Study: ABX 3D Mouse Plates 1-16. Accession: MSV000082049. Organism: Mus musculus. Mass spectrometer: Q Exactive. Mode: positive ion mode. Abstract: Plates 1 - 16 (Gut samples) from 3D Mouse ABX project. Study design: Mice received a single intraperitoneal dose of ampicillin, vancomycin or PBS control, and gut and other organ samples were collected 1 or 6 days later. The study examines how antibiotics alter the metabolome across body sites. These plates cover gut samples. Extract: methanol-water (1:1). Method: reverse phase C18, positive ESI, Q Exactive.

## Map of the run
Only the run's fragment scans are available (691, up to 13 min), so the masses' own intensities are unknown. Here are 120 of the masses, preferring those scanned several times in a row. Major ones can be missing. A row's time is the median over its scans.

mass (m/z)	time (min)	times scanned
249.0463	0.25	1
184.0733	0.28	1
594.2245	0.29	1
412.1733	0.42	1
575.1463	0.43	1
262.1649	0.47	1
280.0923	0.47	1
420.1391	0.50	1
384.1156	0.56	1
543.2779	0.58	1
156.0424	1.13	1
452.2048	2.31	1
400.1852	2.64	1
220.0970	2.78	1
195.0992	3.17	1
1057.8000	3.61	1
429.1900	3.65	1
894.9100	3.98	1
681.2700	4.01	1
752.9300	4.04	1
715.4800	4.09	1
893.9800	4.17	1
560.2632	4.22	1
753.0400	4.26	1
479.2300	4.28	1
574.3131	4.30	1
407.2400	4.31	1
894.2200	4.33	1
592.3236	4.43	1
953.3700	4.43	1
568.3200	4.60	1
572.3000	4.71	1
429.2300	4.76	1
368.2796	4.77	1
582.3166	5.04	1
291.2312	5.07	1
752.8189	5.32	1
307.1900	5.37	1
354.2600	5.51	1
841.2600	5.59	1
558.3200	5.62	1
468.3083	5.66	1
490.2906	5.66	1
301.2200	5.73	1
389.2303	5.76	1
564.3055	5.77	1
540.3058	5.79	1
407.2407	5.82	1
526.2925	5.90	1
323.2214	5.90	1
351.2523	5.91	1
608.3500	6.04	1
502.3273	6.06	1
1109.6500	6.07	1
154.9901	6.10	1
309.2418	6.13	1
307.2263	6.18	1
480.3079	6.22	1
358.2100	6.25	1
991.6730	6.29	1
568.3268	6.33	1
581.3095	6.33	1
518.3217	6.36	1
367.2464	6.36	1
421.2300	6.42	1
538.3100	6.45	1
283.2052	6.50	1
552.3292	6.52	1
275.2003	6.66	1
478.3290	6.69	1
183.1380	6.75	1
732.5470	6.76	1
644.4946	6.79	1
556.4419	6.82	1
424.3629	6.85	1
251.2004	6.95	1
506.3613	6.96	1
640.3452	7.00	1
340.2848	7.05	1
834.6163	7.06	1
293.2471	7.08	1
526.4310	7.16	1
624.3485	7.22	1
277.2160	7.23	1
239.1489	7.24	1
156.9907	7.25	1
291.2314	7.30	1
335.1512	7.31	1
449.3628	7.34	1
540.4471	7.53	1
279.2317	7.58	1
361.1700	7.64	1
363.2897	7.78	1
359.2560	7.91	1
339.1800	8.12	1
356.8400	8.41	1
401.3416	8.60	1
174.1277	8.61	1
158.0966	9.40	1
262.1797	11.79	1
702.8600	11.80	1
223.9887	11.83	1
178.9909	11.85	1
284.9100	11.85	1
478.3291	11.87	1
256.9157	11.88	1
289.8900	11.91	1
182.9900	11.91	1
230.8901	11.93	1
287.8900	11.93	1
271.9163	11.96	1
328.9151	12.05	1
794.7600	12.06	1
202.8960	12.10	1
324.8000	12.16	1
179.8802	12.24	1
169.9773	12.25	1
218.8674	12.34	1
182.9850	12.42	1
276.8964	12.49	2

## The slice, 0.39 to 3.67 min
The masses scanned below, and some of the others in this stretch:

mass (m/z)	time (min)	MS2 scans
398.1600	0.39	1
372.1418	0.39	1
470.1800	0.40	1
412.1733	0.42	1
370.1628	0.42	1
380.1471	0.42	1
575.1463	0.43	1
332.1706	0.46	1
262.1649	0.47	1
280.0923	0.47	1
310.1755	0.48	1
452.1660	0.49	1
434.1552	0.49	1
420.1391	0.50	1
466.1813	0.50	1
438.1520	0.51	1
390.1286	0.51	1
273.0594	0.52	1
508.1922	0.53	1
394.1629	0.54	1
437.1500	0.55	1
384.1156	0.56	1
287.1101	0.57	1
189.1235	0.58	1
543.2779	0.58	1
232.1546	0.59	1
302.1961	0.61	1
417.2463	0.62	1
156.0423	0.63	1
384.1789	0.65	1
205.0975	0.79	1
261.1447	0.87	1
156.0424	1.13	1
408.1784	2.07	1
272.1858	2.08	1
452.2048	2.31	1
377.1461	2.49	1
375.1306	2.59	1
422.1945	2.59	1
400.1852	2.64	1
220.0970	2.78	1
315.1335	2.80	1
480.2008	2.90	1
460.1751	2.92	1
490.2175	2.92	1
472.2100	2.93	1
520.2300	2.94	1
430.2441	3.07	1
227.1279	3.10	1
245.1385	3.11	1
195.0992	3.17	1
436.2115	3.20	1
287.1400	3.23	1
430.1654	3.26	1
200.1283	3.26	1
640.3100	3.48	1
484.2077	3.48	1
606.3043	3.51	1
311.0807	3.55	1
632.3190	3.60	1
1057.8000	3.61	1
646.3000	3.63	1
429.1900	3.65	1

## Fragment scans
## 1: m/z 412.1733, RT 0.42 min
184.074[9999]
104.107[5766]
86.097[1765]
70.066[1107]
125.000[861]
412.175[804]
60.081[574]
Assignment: A weak lead: LPC 8:2;O2, C16H30NO9P, [M+H]+.
Peak assignments:
412.175 C16H31NO9P+ precursor
184.074 C5H15NO4P+
125.000 C2H6O4P+
104.107 C5H14NO+
86.097 C5H12N+
70.066 C4H8N+
60.081 C3H10N+

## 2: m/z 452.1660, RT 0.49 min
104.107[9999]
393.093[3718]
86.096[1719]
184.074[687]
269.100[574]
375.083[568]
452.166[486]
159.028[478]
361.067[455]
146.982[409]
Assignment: Formula candidates: C20H26N3O9+, score 0.69. If right, neutral C20H25N3O9, [M+H]+. If C20H26N3O9+: peaks explained: 393.093 C17H17N2O9+, 375.083 C17H15N2O8+, 159.028 C6H7O5+, 104.107 C5H14NO+, 86.096 C5H12N+. Neutral losses: C3H9N to 393.093.

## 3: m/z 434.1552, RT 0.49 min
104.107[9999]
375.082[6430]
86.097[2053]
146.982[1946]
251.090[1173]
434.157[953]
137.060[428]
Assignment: Elutes with scan 1, and together they fit one molecule, C16H30NO9P, as [M+H]+ there and [M+Na]+ here. A weak lead: LPC 8:2;O2, C16H30NO9P, [M+Na]+. Another ion of the same compound would help confirm this.
Peak assignments:
434.157 C16H30NNaO9P+ precursor
375.082 C13H21NaO9P+ (loss of C3H9N)
251.090 C11H16NaO5+
146.982 C2H5NaO4P+
137.060 C8H9O2+
104.107 C5H14NO+
86.097 C5H12N+

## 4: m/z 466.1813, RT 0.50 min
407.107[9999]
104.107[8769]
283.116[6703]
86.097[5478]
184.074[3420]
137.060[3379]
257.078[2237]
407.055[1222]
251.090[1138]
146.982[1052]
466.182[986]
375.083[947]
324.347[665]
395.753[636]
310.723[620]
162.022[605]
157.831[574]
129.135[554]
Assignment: A weak lead: LPC 9:1;O3, C17H34NO10P, [M+Na]+.
Peak assignments:
466.182 C17H34NNaO10P+ precursor
407.107 C14H25NaO10P+ (loss of C3H9N)
283.116 C12H20NaO6+
257.078 C8H18O7P+
146.982 C2H5NaO4P+
137.060 C8H9O2+
104.107 C5H14NO+
86.097 C5H12N+

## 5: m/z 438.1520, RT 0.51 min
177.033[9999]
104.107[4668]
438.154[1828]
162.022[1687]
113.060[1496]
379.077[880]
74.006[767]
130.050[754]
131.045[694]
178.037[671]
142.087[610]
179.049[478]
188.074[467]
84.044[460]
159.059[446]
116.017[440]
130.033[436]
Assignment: Formula candidates: C20H28N3O4S2+, score 0.25. Fragments with one fitting formula: 142.087 C7H12NO2+, 130.050 C5H8NO3+, 113.060 C6H9O2+, 104.107 C5H14NO+. Possible markers: 104.107 (choline).

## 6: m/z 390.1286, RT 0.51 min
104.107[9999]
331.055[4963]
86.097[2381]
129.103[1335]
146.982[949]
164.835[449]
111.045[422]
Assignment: Formula candidates: C18H20N3O7+, score 0.18. Neutral losses: C3H9N to 331.055. Fragments with one fitting formula: 129.103 C6H13N2O+, 104.107 C5H14NO+, 86.097 C5H12N+. Possible markers: 104.107 (choline), 86.097 (leucine or isoleucine immonium).

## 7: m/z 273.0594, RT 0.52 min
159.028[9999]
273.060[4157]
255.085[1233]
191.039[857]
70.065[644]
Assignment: Likely formula C10H10N4O4 ([M+Na]+, ion C10H10N4NaO4+).
Ranked candidates for C10H10N4O4 [M+Na]+:
O=c1[nH]cnc2c1ncn2C1OC(CO)C2OC21 0.09
O=c1[nH]cnc2c1ncn2C1OC(CO)=CC1O 0.03
none of these 0.88
Peak assignments:
273.060 C10H10N4NaO4+ precursor
159.028 C5H4N4NaO+
70.065 C4H8N+

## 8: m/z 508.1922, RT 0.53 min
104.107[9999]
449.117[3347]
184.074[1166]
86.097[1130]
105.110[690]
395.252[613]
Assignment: Fragments with one fitting formula: 104.107 C5H14NO+, 86.097 C5H12N+. Possible markers: 104.107 (choline).

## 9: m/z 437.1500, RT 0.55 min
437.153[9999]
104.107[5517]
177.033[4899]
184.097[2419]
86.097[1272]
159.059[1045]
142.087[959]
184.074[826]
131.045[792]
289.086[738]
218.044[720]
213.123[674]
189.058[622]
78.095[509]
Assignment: Formula candidates: C27H21N2O4+, score 0.41; C22H26N2NaO4S+, score 0.11. Fragments with one fitting formula: 142.087 C7H12NO2+, 104.107 C5H14NO+, 86.097 C5H12N+. Possible markers: 104.107 (choline).

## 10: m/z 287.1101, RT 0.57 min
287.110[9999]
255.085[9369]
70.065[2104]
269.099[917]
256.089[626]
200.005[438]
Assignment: Neutral losses: CH4O to 255.085. Fragments with one fitting formula: 70.065 C4H8N+. Possible markers: 70.065 (proline immonium).

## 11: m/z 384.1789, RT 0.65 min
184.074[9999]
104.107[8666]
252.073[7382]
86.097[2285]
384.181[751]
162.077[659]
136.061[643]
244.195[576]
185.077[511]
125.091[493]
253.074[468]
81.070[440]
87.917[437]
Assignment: A weak lead: LPC 7:1;O, C15H30NO8P, [M+H]+.
Peak assignments:
384.181 C15H31NO8P+ precursor
184.074 C5H15NO4P+
136.061 C4H10NO4+
104.107 C5H14NO+
86.097 C5H12N+
81.070 C6H9+

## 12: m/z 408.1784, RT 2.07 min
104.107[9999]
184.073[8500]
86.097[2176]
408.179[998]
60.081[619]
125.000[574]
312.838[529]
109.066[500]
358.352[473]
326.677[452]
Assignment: Formula candidates: C17H31NO8P+, score 0.23; C22H27NNaO5+, score 0.11. Fragments with one fitting formula: 109.066 C7H9O+, 104.107 C5H14NO+, 86.097 C5H12N+, 60.081 C3H10N+. Possible markers: 104.107 (choline).

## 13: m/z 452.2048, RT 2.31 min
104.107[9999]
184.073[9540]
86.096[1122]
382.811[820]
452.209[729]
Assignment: Best ion formula, uncertain: C19H35NO9P+. Class: Glycerophospholipids.
Peak assignments:
452.209 C19H35NO9P+ precursor
184.073 C5H15NO4P+
104.107 C5H14NO+
86.096 C5H12N+

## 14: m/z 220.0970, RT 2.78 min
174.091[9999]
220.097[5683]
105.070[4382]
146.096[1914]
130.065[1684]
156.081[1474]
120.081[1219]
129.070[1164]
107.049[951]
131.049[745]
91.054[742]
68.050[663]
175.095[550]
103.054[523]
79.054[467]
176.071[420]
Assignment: The ion is C12H14NO3+. Class: Carboxylic acids and derivatives.
Peak assignments:
220.097 C12H14NO3+ precursor
176.071 C10H10NO2+ (loss of C2H4O)
174.091 C11H12NO+ (loss of CH2O2)
156.081 C11H10N+ (loss of CH2O2 + H2O)
146.096 C10H12N+ (loss of C2H2O3)
131.049 C9H7O+ (loss of C3H7NO2)
130.065 C9H8N+ (loss of C3H6O3)
129.070 C10H9+ (loss of C2H5NO3)
120.081 C8H10N+
107.049 C7H7O+
105.070 C8H9+
103.054 C8H7+
91.054 C7H7+
79.054 C6H7+
68.050 C4H6N+

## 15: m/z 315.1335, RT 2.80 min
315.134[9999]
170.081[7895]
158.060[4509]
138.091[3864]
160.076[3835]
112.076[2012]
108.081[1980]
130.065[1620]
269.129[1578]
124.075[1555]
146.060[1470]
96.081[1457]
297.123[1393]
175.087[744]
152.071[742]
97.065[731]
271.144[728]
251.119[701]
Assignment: Likely formula C17H18N2O4 ([M+H]+, ion C17H19N2O4+).
Peak assignments:
315.134 C17H19N2O4+ precursor
297.123 C17H17N2O3+ (loss of H2O)
271.144 C16H19N2O2+ (loss of CO2)
269.129 C16H17N2O2+ (loss of CH2O2)
251.119 C16H15N2O+ (loss of CH2O2 + H2O)
175.087 C10H11N2O+
170.081 C8H12NO3+
160.076 C10H10NO+
158.060 C10H8NO+
152.071 C8H10NO2+
146.060 C9H8NO+
138.091 C8H12NO+
130.065 C9H8N+
124.075 C7H10NO+
112.076 C6H10NO+
108.081 C7H10N+
97.065 C6H9O+
96.081 C6H10N+

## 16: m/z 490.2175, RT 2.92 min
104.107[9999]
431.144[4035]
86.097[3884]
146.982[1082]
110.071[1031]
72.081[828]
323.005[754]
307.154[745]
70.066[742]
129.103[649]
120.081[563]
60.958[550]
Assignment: A weak lead: LPC 12:2;O2, C20H38NO9P, [M+Na]+.
Peak assignments:
431.144 C17H29NaO9P+ (loss of C3H9N)
307.154 C17H23O5+
146.982 C2H5NaO4P+
120.081 C8H10N+
104.107 C5H14NO+
86.097 C5H12N+
72.081 C4H10N+
70.066 C4H8N+

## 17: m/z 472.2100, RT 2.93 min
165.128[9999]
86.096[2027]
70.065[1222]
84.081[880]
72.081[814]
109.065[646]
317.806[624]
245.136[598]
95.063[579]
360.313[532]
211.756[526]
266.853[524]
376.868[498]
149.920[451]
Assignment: Formula candidates: C22H35NO8P+, score 0.46. Fragments with one fitting formula: 165.128 C11H17O+, 109.065 C7H9O+, 86.096 C5H12N+, 84.081 C5H10N+, 72.081 C4H10N+, 70.065 C4H8N+. Possible markers: 86.096 (leucine or isoleucine immonium).

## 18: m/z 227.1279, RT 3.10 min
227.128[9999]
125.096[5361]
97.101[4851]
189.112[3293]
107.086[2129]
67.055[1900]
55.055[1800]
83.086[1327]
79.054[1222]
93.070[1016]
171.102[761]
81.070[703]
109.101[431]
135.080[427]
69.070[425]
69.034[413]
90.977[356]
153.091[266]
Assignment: The ion is C12H19O4+.
Peak assignments:
227.128 C12H19O4+ precursor
189.112 C9H17O4+ (loss of C3H2)
171.102 C9H15O3+ (loss of C3H4O)
153.091 C9H13O2+ (loss of C3H6O2)
135.080 C9H11O+ (loss of C3H8O3)
125.096 C8H13O+
109.101 C8H13+
107.086 C8H11+
97.101 C7H13+
93.070 C7H9+
83.086 C6H11+
81.070 C6H9+
79.054 C6H7+
69.070 C5H9+
69.034 C4H5O+
67.055 C5H7+
55.055 C4H7+

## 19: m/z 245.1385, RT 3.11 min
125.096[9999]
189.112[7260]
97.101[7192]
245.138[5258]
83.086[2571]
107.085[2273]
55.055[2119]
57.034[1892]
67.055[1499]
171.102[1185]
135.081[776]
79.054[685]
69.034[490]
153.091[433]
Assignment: The ion is C12H21O5+.
Peak assignments:
245.138 C12H21O5+ precursor
189.112 C9H17O4+ (loss of C3H4O)
171.102 C9H15O3+ (loss of C3H6O2)
153.091 C9H13O2+ (loss of C3H8O3)
135.081 C9H11O+
125.096 C8H13O+
107.085 C8H11+
97.101 C7H13+
83.086 C6H11+
79.054 C6H7+
69.034 C4H5O+
67.055 C5H7+
57.034 C3H5O+
55.055 C4H7+

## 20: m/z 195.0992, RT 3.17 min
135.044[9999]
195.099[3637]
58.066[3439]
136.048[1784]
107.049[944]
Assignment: Fragments with one fitting formula: 58.066 C3H8N+.

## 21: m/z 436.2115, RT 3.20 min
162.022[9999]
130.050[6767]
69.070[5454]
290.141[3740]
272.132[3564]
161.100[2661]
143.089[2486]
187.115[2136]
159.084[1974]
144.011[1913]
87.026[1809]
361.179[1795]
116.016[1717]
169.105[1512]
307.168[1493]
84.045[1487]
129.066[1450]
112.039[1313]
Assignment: Likely formula C18H33N3O7S ([M+H]+, ion C18H34N3O7S+). Class: Carboxylic acids and derivatives.
Peak assignments:
361.179 C16H29N2O5S+ (loss of C2H5NO2)
307.168 C13H27N2O4S+
290.141 C13H24NO4S+
272.132 C13H22NO3S+
187.115 C10H19OS+
169.105 C10H17S+
162.022 C5H8NO3S+
161.100 C8H17OS+
159.084 C8H15OS+
144.011 C5H6NO2S+
143.089 C8H15S+
130.050 C5H8NO3+
129.066 C5H9N2O2+
116.016 C4H6NOS+
112.039 C5H6NO2+
87.026 C4H7S+
84.045 C4H6NO+
69.070 C5H9+

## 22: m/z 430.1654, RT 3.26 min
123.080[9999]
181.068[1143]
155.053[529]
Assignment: Best formula C18H27N3O7S as [M+H]+; not identified further.
Peak assignments:
181.068 C10H13OS+
155.053 C8H11OS+
123.080 C8H11O+

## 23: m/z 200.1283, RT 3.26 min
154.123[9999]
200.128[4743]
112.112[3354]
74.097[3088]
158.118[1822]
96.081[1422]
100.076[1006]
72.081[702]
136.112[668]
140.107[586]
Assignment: Likely formula C10H17NO3 ([M+H]+, ion C10H18NO3+). Class: Carboxylic acids and derivatives.
Ranked candidates for C10H17NO3 [M+H]+:
CC(=O)CC(C)=NC(C(=O)O)C(C)C (in silico) 0.15
none of these 0.85
Peak assignments:
200.128 C10H18NO3+ precursor
158.118 C8H16NO2+ (loss of C2H2O)
154.123 C9H16NO+ (loss of CH2O2)
140.107 C8H14NO+ (loss of C2H4O2)
136.112 C9H14N+ (loss of CH2O2 + H2O)
112.112 C7H14N+ (loss of C3H4O3)
100.076 C5H10NO+
96.081 C6H10N+
74.097 C4H12N+
72.081 C4H10N+

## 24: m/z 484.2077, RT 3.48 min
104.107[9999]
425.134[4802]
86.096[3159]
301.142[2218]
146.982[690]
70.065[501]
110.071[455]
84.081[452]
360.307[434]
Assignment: Formula candidates: C25H30N3O7+, score 0.48. Neutral losses: C3H9N to 425.134. Fragments with one fitting formula: 104.107 C5H14NO+, 86.096 C5H12N+, 70.065 C4H8N+. Possible markers: 104.107 (choline), 86.096 (leucine or isoleucine immonium).

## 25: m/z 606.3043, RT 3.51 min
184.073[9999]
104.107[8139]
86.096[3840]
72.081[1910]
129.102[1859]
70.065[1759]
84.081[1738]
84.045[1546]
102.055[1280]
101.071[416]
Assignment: Fragments with one fitting formula: 129.102 C6H13N2O+, 104.107 C5H14NO+, 102.055 C4H8NO2+, 86.096 C5H12N+, 84.081 C5H10N+, 84.045 C4H6NO+, 72.081 C4H10N+, 70.065 C4H8N+. Possible markers: 104.107 (choline), 84.081 (lysine or pipecolate immonium), 84.045 (glutamate or glutamine fragment).

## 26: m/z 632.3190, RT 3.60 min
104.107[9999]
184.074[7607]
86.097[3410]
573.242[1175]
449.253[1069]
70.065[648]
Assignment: Fragments with one fitting formula: 104.107 C5H14NO+, 86.097 C5H12N+, 70.065 C4H8N+. Possible markers: 104.107 (choline).

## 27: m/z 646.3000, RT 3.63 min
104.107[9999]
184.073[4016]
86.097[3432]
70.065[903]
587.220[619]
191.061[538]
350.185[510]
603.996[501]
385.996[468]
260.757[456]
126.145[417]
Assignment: Fragments with one fitting formula: 104.107 C5H14NO+, 86.097 C5H12N+, 70.065 C4H8N+. Possible markers: 104.107 (choline).

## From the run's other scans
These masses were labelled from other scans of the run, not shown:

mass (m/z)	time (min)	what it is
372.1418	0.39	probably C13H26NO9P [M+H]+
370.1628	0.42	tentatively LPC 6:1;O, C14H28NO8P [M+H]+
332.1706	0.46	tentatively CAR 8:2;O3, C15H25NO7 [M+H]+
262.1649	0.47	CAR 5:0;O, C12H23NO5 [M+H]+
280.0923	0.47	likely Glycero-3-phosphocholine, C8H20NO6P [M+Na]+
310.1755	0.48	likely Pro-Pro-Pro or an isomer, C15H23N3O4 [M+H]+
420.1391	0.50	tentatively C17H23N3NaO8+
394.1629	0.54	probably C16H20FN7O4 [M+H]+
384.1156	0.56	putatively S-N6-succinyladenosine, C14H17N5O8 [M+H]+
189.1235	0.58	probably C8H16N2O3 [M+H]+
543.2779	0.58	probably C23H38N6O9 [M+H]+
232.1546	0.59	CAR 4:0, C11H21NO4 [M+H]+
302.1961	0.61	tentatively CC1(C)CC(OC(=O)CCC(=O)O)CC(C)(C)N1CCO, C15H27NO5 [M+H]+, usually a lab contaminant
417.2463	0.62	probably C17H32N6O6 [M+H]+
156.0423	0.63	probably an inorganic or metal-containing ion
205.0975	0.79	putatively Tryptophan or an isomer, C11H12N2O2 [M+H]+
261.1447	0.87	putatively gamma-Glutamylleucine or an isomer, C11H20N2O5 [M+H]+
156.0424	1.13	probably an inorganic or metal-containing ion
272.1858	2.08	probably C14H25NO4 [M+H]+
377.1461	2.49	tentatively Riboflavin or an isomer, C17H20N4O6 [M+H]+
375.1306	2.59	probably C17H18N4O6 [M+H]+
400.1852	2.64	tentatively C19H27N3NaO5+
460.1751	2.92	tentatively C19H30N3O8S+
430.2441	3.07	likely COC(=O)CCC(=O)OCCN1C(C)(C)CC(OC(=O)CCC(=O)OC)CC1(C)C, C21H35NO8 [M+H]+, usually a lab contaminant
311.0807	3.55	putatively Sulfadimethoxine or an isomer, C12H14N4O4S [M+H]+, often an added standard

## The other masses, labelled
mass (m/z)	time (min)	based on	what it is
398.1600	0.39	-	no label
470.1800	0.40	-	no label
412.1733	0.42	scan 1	tentatively LPC 8:2;O2, C16H30NO9P [M+H]+
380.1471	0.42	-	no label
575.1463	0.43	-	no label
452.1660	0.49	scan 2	no label
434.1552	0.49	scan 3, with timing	probably [M+Na]+ of the molecule that gives 412.1733 (tentatively LPC 8:2;O2)
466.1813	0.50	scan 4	tentatively LPC 9:1;O3, C17H34NO10P [M+Na]+
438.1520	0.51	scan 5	no label
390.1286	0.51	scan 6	no label
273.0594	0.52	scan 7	probably C10H10N4O4 [M+Na]+
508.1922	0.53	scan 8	no label
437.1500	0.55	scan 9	no label
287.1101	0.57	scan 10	no label
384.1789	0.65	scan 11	tentatively LPC 7:1;O, C15H30NO8P [M+H]+
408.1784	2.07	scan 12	no label
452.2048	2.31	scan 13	tentatively C19H35NO9P+
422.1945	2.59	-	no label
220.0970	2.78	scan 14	C12H14NO3+
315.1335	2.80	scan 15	probably C17H18N2O4 [M+H]+
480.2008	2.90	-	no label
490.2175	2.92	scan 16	tentatively LPC 12:2;O2, C20H38NO9P [M+Na]+
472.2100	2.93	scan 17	no label
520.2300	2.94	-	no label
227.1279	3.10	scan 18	C12H19O4+
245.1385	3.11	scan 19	C12H21O5+
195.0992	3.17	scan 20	no label
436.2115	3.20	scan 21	probably C18H33N3O7S [M+H]+
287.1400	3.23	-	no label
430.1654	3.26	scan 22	probably C18H27N3O7S [M+H]+
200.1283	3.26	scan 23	probably C10H17NO3 [M+H]+
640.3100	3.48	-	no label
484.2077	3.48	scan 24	no label
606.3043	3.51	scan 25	no label
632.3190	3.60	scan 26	no label
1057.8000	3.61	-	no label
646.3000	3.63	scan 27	no label
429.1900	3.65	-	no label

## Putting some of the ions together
- At 0.42 min, 2 masses probably come from one molecule, tentatively LPC 8:2;O2 (C16H30NO9P): 412.1733 [M+H]+ and 434.1552 [M+Na]+.